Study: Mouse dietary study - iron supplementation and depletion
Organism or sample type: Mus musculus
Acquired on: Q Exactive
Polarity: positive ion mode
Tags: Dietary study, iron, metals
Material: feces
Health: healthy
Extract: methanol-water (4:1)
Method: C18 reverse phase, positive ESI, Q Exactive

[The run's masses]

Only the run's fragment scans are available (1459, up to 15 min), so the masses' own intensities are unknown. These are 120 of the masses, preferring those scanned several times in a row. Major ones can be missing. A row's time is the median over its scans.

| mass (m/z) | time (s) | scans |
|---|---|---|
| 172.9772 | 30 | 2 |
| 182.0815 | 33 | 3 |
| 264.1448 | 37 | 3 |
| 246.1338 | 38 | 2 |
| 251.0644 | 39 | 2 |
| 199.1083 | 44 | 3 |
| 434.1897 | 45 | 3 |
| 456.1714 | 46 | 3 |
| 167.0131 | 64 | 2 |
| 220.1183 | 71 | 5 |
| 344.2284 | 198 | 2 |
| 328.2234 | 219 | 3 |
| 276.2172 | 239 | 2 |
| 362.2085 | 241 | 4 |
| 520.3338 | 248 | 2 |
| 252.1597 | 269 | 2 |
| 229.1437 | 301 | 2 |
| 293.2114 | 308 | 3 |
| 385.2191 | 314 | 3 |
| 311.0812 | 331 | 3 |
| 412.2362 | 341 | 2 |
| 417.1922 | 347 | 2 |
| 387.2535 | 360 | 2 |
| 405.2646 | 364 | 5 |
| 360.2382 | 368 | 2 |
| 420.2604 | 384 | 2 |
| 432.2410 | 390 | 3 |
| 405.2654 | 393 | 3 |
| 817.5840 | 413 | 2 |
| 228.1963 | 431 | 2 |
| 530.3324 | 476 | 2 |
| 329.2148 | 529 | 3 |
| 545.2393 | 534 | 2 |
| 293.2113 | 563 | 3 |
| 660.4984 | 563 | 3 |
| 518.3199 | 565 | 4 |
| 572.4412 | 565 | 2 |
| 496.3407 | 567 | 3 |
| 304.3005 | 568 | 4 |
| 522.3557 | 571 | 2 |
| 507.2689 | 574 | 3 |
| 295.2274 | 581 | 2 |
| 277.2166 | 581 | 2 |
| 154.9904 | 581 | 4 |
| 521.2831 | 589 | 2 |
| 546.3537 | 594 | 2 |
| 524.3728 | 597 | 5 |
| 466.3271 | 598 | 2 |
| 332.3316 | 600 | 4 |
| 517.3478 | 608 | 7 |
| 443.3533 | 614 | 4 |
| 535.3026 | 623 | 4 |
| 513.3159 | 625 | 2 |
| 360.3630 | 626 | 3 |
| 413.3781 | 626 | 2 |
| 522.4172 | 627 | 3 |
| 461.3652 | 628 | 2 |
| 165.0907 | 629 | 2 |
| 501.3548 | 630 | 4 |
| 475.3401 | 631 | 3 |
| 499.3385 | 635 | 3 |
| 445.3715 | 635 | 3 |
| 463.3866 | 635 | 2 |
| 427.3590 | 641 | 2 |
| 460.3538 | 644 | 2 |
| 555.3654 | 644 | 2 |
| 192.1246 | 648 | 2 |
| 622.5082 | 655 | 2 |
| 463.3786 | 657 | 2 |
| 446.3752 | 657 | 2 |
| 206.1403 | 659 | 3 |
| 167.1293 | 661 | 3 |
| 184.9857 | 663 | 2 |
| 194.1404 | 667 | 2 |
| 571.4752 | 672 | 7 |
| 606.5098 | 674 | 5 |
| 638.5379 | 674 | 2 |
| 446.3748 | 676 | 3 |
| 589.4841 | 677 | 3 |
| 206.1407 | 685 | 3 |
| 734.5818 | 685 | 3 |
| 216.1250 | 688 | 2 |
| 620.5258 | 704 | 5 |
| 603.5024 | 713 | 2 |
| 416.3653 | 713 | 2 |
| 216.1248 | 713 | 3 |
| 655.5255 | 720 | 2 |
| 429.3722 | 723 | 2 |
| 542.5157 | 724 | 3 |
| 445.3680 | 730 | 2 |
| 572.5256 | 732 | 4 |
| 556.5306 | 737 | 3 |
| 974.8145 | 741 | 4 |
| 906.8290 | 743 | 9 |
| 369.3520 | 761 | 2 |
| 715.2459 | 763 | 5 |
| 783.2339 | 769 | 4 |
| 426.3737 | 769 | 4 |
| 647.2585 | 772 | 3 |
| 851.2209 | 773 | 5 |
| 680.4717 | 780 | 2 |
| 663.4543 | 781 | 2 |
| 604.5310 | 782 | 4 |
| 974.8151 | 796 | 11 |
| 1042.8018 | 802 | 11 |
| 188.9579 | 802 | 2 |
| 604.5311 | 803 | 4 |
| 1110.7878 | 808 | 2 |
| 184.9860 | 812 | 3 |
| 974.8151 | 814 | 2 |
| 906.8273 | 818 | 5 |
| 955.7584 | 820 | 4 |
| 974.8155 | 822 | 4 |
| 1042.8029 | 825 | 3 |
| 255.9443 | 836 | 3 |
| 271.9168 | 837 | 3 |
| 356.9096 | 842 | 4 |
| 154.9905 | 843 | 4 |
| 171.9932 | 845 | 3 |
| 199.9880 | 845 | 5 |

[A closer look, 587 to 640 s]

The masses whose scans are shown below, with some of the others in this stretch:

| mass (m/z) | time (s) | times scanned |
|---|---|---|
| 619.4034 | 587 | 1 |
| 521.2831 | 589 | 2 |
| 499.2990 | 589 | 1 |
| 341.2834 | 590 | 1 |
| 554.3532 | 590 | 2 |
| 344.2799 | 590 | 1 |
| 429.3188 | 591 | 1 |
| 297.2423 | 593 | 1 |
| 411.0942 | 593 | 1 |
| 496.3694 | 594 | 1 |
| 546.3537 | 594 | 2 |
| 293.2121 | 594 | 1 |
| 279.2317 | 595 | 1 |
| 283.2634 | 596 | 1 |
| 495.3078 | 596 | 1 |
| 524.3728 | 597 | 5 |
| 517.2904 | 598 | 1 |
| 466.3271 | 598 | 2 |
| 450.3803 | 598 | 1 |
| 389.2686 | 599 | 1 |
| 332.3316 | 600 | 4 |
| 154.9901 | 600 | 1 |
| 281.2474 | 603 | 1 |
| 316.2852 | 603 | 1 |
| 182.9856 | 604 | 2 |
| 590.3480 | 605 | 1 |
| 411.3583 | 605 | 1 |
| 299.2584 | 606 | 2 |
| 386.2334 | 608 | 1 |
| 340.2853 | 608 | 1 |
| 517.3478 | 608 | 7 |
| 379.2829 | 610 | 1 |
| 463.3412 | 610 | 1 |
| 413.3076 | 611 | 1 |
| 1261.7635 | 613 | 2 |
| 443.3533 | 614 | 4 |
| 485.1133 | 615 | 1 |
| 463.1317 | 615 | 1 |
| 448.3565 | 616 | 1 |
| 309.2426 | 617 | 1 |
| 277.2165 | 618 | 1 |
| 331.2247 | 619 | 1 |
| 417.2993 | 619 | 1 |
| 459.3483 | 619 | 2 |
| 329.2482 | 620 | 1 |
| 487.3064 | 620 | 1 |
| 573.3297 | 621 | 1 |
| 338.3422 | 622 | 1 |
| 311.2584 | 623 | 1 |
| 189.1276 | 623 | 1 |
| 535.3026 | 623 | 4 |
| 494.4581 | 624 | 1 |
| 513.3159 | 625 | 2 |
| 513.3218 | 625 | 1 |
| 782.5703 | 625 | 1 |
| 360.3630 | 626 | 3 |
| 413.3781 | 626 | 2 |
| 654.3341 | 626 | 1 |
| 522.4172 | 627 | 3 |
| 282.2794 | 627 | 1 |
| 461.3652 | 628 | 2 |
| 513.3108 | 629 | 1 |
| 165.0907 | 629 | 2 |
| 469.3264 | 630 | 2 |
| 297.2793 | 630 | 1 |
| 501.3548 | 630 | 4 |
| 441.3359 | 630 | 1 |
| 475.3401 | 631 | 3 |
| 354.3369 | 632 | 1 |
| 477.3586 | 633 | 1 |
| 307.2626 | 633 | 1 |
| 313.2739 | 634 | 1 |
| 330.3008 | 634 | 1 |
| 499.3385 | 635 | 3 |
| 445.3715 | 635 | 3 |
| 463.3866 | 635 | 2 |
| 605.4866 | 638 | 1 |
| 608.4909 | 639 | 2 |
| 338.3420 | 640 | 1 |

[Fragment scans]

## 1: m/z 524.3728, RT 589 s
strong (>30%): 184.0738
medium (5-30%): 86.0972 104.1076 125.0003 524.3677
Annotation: LPC 18:0, C26H54NO7P, [M+H]+; lysophosphatidylcholine by its class-specific fragments. Branching and the place of the chain on the backbone are not determined.

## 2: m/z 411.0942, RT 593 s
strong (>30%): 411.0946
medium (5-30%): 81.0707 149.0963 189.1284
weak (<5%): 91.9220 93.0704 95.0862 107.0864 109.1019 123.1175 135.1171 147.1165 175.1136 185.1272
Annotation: By mass alone: 135.1171 C10H15+, 107.0864 C8H11+, 95.0862 C7H11+, 93.0704 C7H9+, 81.0707 C6H9+. No confident formula. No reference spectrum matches.

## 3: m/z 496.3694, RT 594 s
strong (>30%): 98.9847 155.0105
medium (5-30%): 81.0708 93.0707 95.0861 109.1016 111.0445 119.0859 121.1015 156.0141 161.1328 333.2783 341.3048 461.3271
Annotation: By mass alone: 161.1328 C12H17+, 119.0859 C9H11+, 111.0445 C6H7O2+, 95.0861 C7H11+, 81.0708 C6H9+. No confident formula. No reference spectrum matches.

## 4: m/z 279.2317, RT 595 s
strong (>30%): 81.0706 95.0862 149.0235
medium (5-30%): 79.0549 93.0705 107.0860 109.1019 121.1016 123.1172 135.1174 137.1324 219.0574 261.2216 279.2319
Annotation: The ion is C18H31O2+. Possibly formed in the source.

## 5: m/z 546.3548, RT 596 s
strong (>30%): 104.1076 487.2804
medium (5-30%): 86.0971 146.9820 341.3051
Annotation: Comes out with scan 1, and together they fit one molecule, C26H54NO7P, as [M+H]+ there and [M+Na]+ here. LPC 18:0, C26H54NO7P, [M+Na]+ (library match). Class: lysophosphatidylcholine.

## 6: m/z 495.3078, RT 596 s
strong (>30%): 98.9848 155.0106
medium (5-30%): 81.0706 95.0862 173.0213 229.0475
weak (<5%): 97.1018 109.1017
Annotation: C24H48O8P+; most likely C24H47O8P as [M+H]+. No structure assigned. Estimated probability 0.99. Likely class: Glycerophospholipids.

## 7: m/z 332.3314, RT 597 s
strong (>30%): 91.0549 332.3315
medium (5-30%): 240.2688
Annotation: [M]+ of C23H42N: Benzyl-dimethyl-tetradecylammonium, CCCCCCCCCCCCCC[N+](C)(C)Cc1ccccc1, or an isomer much like it. Estimated probability 0.97. Likely class: Benzene and substituted derivatives.

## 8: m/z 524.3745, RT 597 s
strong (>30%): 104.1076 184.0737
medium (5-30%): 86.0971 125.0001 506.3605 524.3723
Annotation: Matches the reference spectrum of LPC 18:0: C26H54NO7P, ion [M+H]+. The spectrum gives chain length, not branching or attachment site. (lysophosphatidylcholine)

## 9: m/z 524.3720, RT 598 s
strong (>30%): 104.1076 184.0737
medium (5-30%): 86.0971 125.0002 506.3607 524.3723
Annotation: lysophosphatidylcholine; LPC 18:0; C26H54NO7P; [M+H]+.

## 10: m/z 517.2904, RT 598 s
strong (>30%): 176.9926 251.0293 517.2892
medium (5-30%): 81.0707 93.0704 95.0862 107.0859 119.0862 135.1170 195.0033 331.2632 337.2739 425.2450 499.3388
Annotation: Comes out with scan 6, and together they fit one molecule, C24H47O8P, as [M+H]+ there and [M+Na]+ here. Tentatively the lipid LPG O-18:2 (C24H47O8P, [M+Na]+). A better scan would help confirm this. Estimated probability 0.61.

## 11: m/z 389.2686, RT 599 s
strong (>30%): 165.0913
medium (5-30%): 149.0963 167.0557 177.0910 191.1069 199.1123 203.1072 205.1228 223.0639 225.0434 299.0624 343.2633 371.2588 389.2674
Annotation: The ion is C24H37O4+. Estimated probability 0.98.

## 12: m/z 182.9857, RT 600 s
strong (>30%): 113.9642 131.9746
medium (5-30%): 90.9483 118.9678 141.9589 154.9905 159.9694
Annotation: Reads as inorganic or metal-containing ion. Estimated probability 0.80.

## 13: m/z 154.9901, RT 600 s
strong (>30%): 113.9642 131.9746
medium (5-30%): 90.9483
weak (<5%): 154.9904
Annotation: Probably not a sample metabolite as such: iron adduct ion, FeC4H7N2O+. Estimated probability 0.92.

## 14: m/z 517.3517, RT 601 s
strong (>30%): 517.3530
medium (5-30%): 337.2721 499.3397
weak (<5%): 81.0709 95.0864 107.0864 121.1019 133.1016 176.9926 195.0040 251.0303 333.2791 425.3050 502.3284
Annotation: Best ion formula, uncertain: C29H50NaO6+. Estimated probability 0.76.

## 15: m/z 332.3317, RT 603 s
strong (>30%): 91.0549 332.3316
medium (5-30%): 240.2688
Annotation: [M]+ of C23H42N: Benzyl-dimethyl-tetradecylammonium, CCCCCCCCCCCCCC[N+](C)(C)Cc1ccccc1, or an isomer much like it. Estimated probability 0.97. Likely class: Benzene and substituted derivatives.

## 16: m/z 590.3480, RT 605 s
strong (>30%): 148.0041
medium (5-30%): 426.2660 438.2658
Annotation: C31H53NNaO6S+; most likely C31H53NO6S as [M+Na]+. No structure assigned. Estimated probability 0.83. Likely class: Prenol lipids.
Structure candidates for C31H53NO6S [M+Na]+, most likely first: Cc1c(C)c2c(c(C)c1O)CCC(C)(CCCC(C)CCCC(C)CCCC(C)C(=O)NCCS(=O)(=O)O)O2 (in silico) (0.15); other (0.85)

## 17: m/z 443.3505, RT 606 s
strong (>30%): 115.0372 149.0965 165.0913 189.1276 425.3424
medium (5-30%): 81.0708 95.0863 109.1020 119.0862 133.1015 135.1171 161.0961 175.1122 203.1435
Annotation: By mass alone: 149.0965 C10H13O+, 135.1171 C10H15+, 109.1020 C8H13+, 95.0863 C7H11+, 81.0708 C6H9+. Formula candidates: C29H47O3+ 0.69; C24H47N2O5+ 0.23. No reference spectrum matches. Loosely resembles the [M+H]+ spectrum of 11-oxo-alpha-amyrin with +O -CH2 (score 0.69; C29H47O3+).

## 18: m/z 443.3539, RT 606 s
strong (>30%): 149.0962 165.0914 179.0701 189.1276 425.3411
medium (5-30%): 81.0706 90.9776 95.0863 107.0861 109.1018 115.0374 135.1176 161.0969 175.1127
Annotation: The ion is C29H47O3+. Estimated probability 1.00. Likely class: Prenol lipids.

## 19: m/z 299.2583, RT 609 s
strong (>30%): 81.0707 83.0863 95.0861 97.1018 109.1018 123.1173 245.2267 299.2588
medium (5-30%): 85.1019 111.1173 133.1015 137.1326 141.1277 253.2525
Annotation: The ion is C18H35O3+. Estimated probability 1.00.

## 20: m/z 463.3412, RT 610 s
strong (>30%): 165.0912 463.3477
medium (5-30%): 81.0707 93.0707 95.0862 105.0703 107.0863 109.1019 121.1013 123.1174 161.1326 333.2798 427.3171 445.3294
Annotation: Best ion formula, uncertain: C28H47O5+. A better scan would help confirm this. Estimated probability 0.68.

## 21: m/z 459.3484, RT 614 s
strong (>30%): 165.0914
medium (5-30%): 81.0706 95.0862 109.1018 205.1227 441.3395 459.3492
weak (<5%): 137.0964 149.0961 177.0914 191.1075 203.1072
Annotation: The ion is C29H47O4+. Estimated probability 1.00. Likely class: Prenol lipids.

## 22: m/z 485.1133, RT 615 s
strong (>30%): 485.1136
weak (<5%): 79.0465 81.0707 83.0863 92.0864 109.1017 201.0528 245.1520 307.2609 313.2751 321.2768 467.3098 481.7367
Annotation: Best ion formula, uncertain: C23H21F3N2NaO3S+. This ion alone may not settle the call.

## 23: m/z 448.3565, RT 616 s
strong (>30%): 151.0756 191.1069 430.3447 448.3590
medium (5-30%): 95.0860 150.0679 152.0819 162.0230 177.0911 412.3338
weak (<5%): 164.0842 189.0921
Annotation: By mass alone: 95.0860 C7H11+. Formula candidates: C24H51NO4P+ 0.17. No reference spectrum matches.

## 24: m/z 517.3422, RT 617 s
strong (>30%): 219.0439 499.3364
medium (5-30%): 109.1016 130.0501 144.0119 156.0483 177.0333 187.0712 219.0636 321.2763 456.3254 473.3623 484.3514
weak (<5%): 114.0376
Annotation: By mass alone: 130.0501 C5H8NO3+, 109.1016 C8H13+. No confident formula. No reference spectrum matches.

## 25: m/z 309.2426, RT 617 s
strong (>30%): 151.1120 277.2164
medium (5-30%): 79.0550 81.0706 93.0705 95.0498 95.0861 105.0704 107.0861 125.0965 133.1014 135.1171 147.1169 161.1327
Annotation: Mass differences fit CH4O to 277.2164. Probably FA 18:3;O methyl ester, C19H32O3, as [M+H]+. Estimated probability 0.75.

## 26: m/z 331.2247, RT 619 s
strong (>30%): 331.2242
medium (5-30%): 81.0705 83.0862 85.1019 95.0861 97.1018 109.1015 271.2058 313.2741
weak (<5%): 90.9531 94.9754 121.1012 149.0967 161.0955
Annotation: Elutes with scan 25, and together they fit one molecule, C19H32O3, as [M+H]+ there and [M+Na]+ here. The ion is then C19H32NaO3+.

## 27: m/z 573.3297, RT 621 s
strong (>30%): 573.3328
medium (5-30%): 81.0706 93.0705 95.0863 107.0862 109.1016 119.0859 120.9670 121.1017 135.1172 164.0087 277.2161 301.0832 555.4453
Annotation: By mass alone: 135.1172 C10H15+, 109.1016 C8H13+, 95.0863 C7H11+, 93.0705 C7H9+, 81.0706 C6H9+. No confident formula. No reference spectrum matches.

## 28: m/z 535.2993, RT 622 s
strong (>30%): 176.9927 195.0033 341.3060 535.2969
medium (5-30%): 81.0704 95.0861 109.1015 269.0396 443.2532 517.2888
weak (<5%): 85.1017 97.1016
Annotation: By mass alone: 109.1015 C8H13+, 95.0861 C7H11+, 85.1017 C6H13+, 81.0704 C6H9+. No confident formula. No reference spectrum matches.

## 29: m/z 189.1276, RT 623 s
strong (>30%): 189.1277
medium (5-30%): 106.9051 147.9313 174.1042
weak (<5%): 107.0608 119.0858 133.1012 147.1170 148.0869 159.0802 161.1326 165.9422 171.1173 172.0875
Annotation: Mass differences fit CO to 161.1326. Best ion formula, uncertain: C13H17O+. This spectrum alone may not be enough to confirm it.

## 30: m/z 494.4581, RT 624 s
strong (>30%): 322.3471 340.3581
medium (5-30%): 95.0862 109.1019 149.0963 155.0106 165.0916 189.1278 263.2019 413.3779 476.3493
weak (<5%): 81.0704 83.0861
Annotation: By mass alone: 109.1019 C8H13+, 95.0862 C7H11+. Formula candidates: C31H60NO3+ 0.84. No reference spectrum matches.

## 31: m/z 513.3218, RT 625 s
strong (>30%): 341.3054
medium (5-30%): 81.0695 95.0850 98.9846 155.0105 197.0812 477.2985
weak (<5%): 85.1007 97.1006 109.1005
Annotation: Tentatively the lipid LPG 18:0 (C24H49O9P, [M+H]+). Estimated probability 0.67.

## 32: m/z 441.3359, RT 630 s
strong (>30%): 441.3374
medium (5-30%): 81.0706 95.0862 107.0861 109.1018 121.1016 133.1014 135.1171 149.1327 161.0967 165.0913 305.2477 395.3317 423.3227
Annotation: The ion is C29H45O3+. Estimated probability 1.00. Likely class: Steroids and steroid derivatives.

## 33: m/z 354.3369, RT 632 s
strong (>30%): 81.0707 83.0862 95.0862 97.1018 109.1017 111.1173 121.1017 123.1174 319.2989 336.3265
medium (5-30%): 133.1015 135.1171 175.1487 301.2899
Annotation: The ion is C22H44NO2+. Estimated probability 0.96.

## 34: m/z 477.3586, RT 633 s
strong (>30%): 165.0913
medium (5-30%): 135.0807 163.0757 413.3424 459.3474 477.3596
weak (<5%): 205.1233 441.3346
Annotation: The ion is C29H49O5+. Estimated probability 1.00. Likely class: Prenol lipids.

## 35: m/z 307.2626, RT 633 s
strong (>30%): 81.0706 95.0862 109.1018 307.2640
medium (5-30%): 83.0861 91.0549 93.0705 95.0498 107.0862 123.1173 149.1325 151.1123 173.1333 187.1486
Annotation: C20H35O2+; most likely C20H34O2 as [M+H]+. No structure assigned. Estimated probability 0.81.

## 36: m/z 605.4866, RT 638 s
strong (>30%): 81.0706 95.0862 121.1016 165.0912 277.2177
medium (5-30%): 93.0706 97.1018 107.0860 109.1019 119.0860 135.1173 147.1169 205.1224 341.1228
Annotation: By mass alone: 121.1016 C9H13+, 107.0860 C8H11+, 95.0862 C7H11+, 93.0706 C7H9+, 81.0706 C6H9+. No confident formula. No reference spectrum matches.

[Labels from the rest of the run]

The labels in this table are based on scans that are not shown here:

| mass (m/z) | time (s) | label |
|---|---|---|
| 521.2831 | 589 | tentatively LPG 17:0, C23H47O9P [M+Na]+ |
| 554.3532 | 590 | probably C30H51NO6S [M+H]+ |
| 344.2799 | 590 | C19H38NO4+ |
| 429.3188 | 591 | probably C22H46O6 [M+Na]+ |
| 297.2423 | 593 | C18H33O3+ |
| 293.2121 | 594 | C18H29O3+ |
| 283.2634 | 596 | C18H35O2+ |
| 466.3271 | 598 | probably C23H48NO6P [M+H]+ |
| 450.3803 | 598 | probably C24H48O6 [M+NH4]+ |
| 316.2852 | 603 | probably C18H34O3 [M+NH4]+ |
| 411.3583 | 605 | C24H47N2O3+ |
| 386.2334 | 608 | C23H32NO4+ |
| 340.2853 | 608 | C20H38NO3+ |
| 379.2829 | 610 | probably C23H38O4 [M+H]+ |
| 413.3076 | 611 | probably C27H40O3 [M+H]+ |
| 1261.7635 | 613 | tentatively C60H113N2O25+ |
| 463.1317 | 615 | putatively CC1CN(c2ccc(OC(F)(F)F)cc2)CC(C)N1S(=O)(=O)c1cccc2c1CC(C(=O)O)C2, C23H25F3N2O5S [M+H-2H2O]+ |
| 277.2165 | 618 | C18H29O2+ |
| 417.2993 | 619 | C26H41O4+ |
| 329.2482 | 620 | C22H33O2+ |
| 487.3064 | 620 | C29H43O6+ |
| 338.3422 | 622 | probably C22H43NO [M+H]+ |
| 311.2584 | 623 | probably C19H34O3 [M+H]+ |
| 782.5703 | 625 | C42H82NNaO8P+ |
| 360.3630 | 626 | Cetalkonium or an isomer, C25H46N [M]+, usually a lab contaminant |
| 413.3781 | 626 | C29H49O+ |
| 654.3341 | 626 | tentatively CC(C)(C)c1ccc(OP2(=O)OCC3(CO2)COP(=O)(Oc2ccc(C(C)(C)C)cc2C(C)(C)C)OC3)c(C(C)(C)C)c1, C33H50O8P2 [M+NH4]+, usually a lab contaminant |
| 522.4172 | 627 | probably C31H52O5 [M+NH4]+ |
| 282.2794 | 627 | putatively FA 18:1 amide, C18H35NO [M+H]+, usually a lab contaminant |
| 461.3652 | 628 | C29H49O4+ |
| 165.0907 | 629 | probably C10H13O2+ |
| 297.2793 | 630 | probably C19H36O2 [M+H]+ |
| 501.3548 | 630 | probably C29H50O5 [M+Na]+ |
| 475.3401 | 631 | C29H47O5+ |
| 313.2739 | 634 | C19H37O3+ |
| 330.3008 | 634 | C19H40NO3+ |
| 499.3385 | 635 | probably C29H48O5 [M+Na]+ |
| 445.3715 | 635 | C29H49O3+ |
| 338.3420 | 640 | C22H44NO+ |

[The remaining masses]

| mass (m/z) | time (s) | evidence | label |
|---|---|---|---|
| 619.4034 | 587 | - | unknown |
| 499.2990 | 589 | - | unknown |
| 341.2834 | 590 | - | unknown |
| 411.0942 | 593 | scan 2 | unknown |
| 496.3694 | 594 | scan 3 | unknown |
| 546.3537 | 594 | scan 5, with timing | probably [M+Na]+ of the molecule that gives 524.3728 (LPC 18:0) |
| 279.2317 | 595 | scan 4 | probably C18H31O2+ |
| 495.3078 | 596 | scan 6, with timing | probably [M+H]+ of the molecule that gives 517.2904 (tentatively LPG O-18:2) |
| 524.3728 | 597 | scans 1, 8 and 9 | LPC 18:0, C26H54NO7P [M+H]+ |
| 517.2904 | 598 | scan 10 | tentatively LPG O-18:2, C24H47O8P [M+Na]+ |
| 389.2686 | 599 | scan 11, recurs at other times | C24H37O4+ (perhaps background, or a peak's tail) |
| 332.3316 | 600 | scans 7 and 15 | Benzyl-dimethyl-tetradecylammonium or an isomer, C23H42N [M]+, usually a lab contaminant |
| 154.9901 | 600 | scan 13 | probably an iron adduct ion |
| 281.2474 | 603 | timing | probably [M+H-H2O]+ of the molecule that gives 316.2852 (C18H34O3) |
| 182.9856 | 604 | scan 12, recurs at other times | probably an inorganic or metal-containing ion (perhaps background, or a peak's tail) |
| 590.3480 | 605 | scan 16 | probably C31H53NO6S [M+Na]+ |
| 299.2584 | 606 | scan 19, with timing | probably [M+H]+ of the molecule that gives 316.2852 (C18H34O3) |
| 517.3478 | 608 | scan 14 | tentatively C29H50NaO6+ |
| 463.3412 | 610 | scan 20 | tentatively C28H47O5+ |
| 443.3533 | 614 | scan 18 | C29H47O3+ |
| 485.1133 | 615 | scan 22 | tentatively C23H21F3N2NaO3S+ |
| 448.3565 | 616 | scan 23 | unknown |
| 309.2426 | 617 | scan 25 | likely FA 18:3;O methyl ester, C19H32O3 [M+H]+ |
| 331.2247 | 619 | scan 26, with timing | probably [M+Na]+ of the molecule that gives 309.2426 (likely FA 18:3;O methyl ester) |
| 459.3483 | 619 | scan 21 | C29H47O4+ |
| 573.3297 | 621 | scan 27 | unknown |
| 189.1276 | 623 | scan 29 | tentatively C13H17O+ |
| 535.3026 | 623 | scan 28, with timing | probably [M+Na]+ of the molecule that gives 513.3218 (tentatively LPG 18:0) |
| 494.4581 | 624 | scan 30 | unknown |
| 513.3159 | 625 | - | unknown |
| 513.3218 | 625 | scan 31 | tentatively LPG 18:0, C24H49O9P [M+H]+ |
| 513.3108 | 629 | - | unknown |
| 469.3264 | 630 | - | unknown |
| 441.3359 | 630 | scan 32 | C29H45O3+ |
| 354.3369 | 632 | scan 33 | C22H44NO2+ |
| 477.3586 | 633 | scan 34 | C29H49O5+ |
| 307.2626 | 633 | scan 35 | probably C20H34O2 [M+H]+ |
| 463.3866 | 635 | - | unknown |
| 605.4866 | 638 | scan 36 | unknown |
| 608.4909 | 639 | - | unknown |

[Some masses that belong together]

- At 597 s, 2 masses probably come from one molecule, LPC 18:0 (C26H54NO7P): 524.3728 [M+H]+ and 546.3537 [M+Na]+.
- At 598 s, 2 masses probably come from one molecule, tentatively LPG O-18:2 (C24H47O8P): 517.2904 [M+Na]+ and 495.3078 [M+H]+.
- At 603 s, 3 masses probably come from one molecule, C18H34O3: 316.2852 [M+NH4]+, 299.2584 [M+H]+ and 281.2474 [M+H-H2O]+.
- At 617 s, 2 masses probably come from one molecule, likely FA 18:3;O methyl ester (C19H32O3): 309.2426 [M+H]+ and 331.2247 [M+Na]+.
- At 625 s, 2 masses probably come from one molecule, tentatively LPG 18:0 (C24H49O9P): 513.3218 [M+H]+ and 535.3026 [M+Na]+.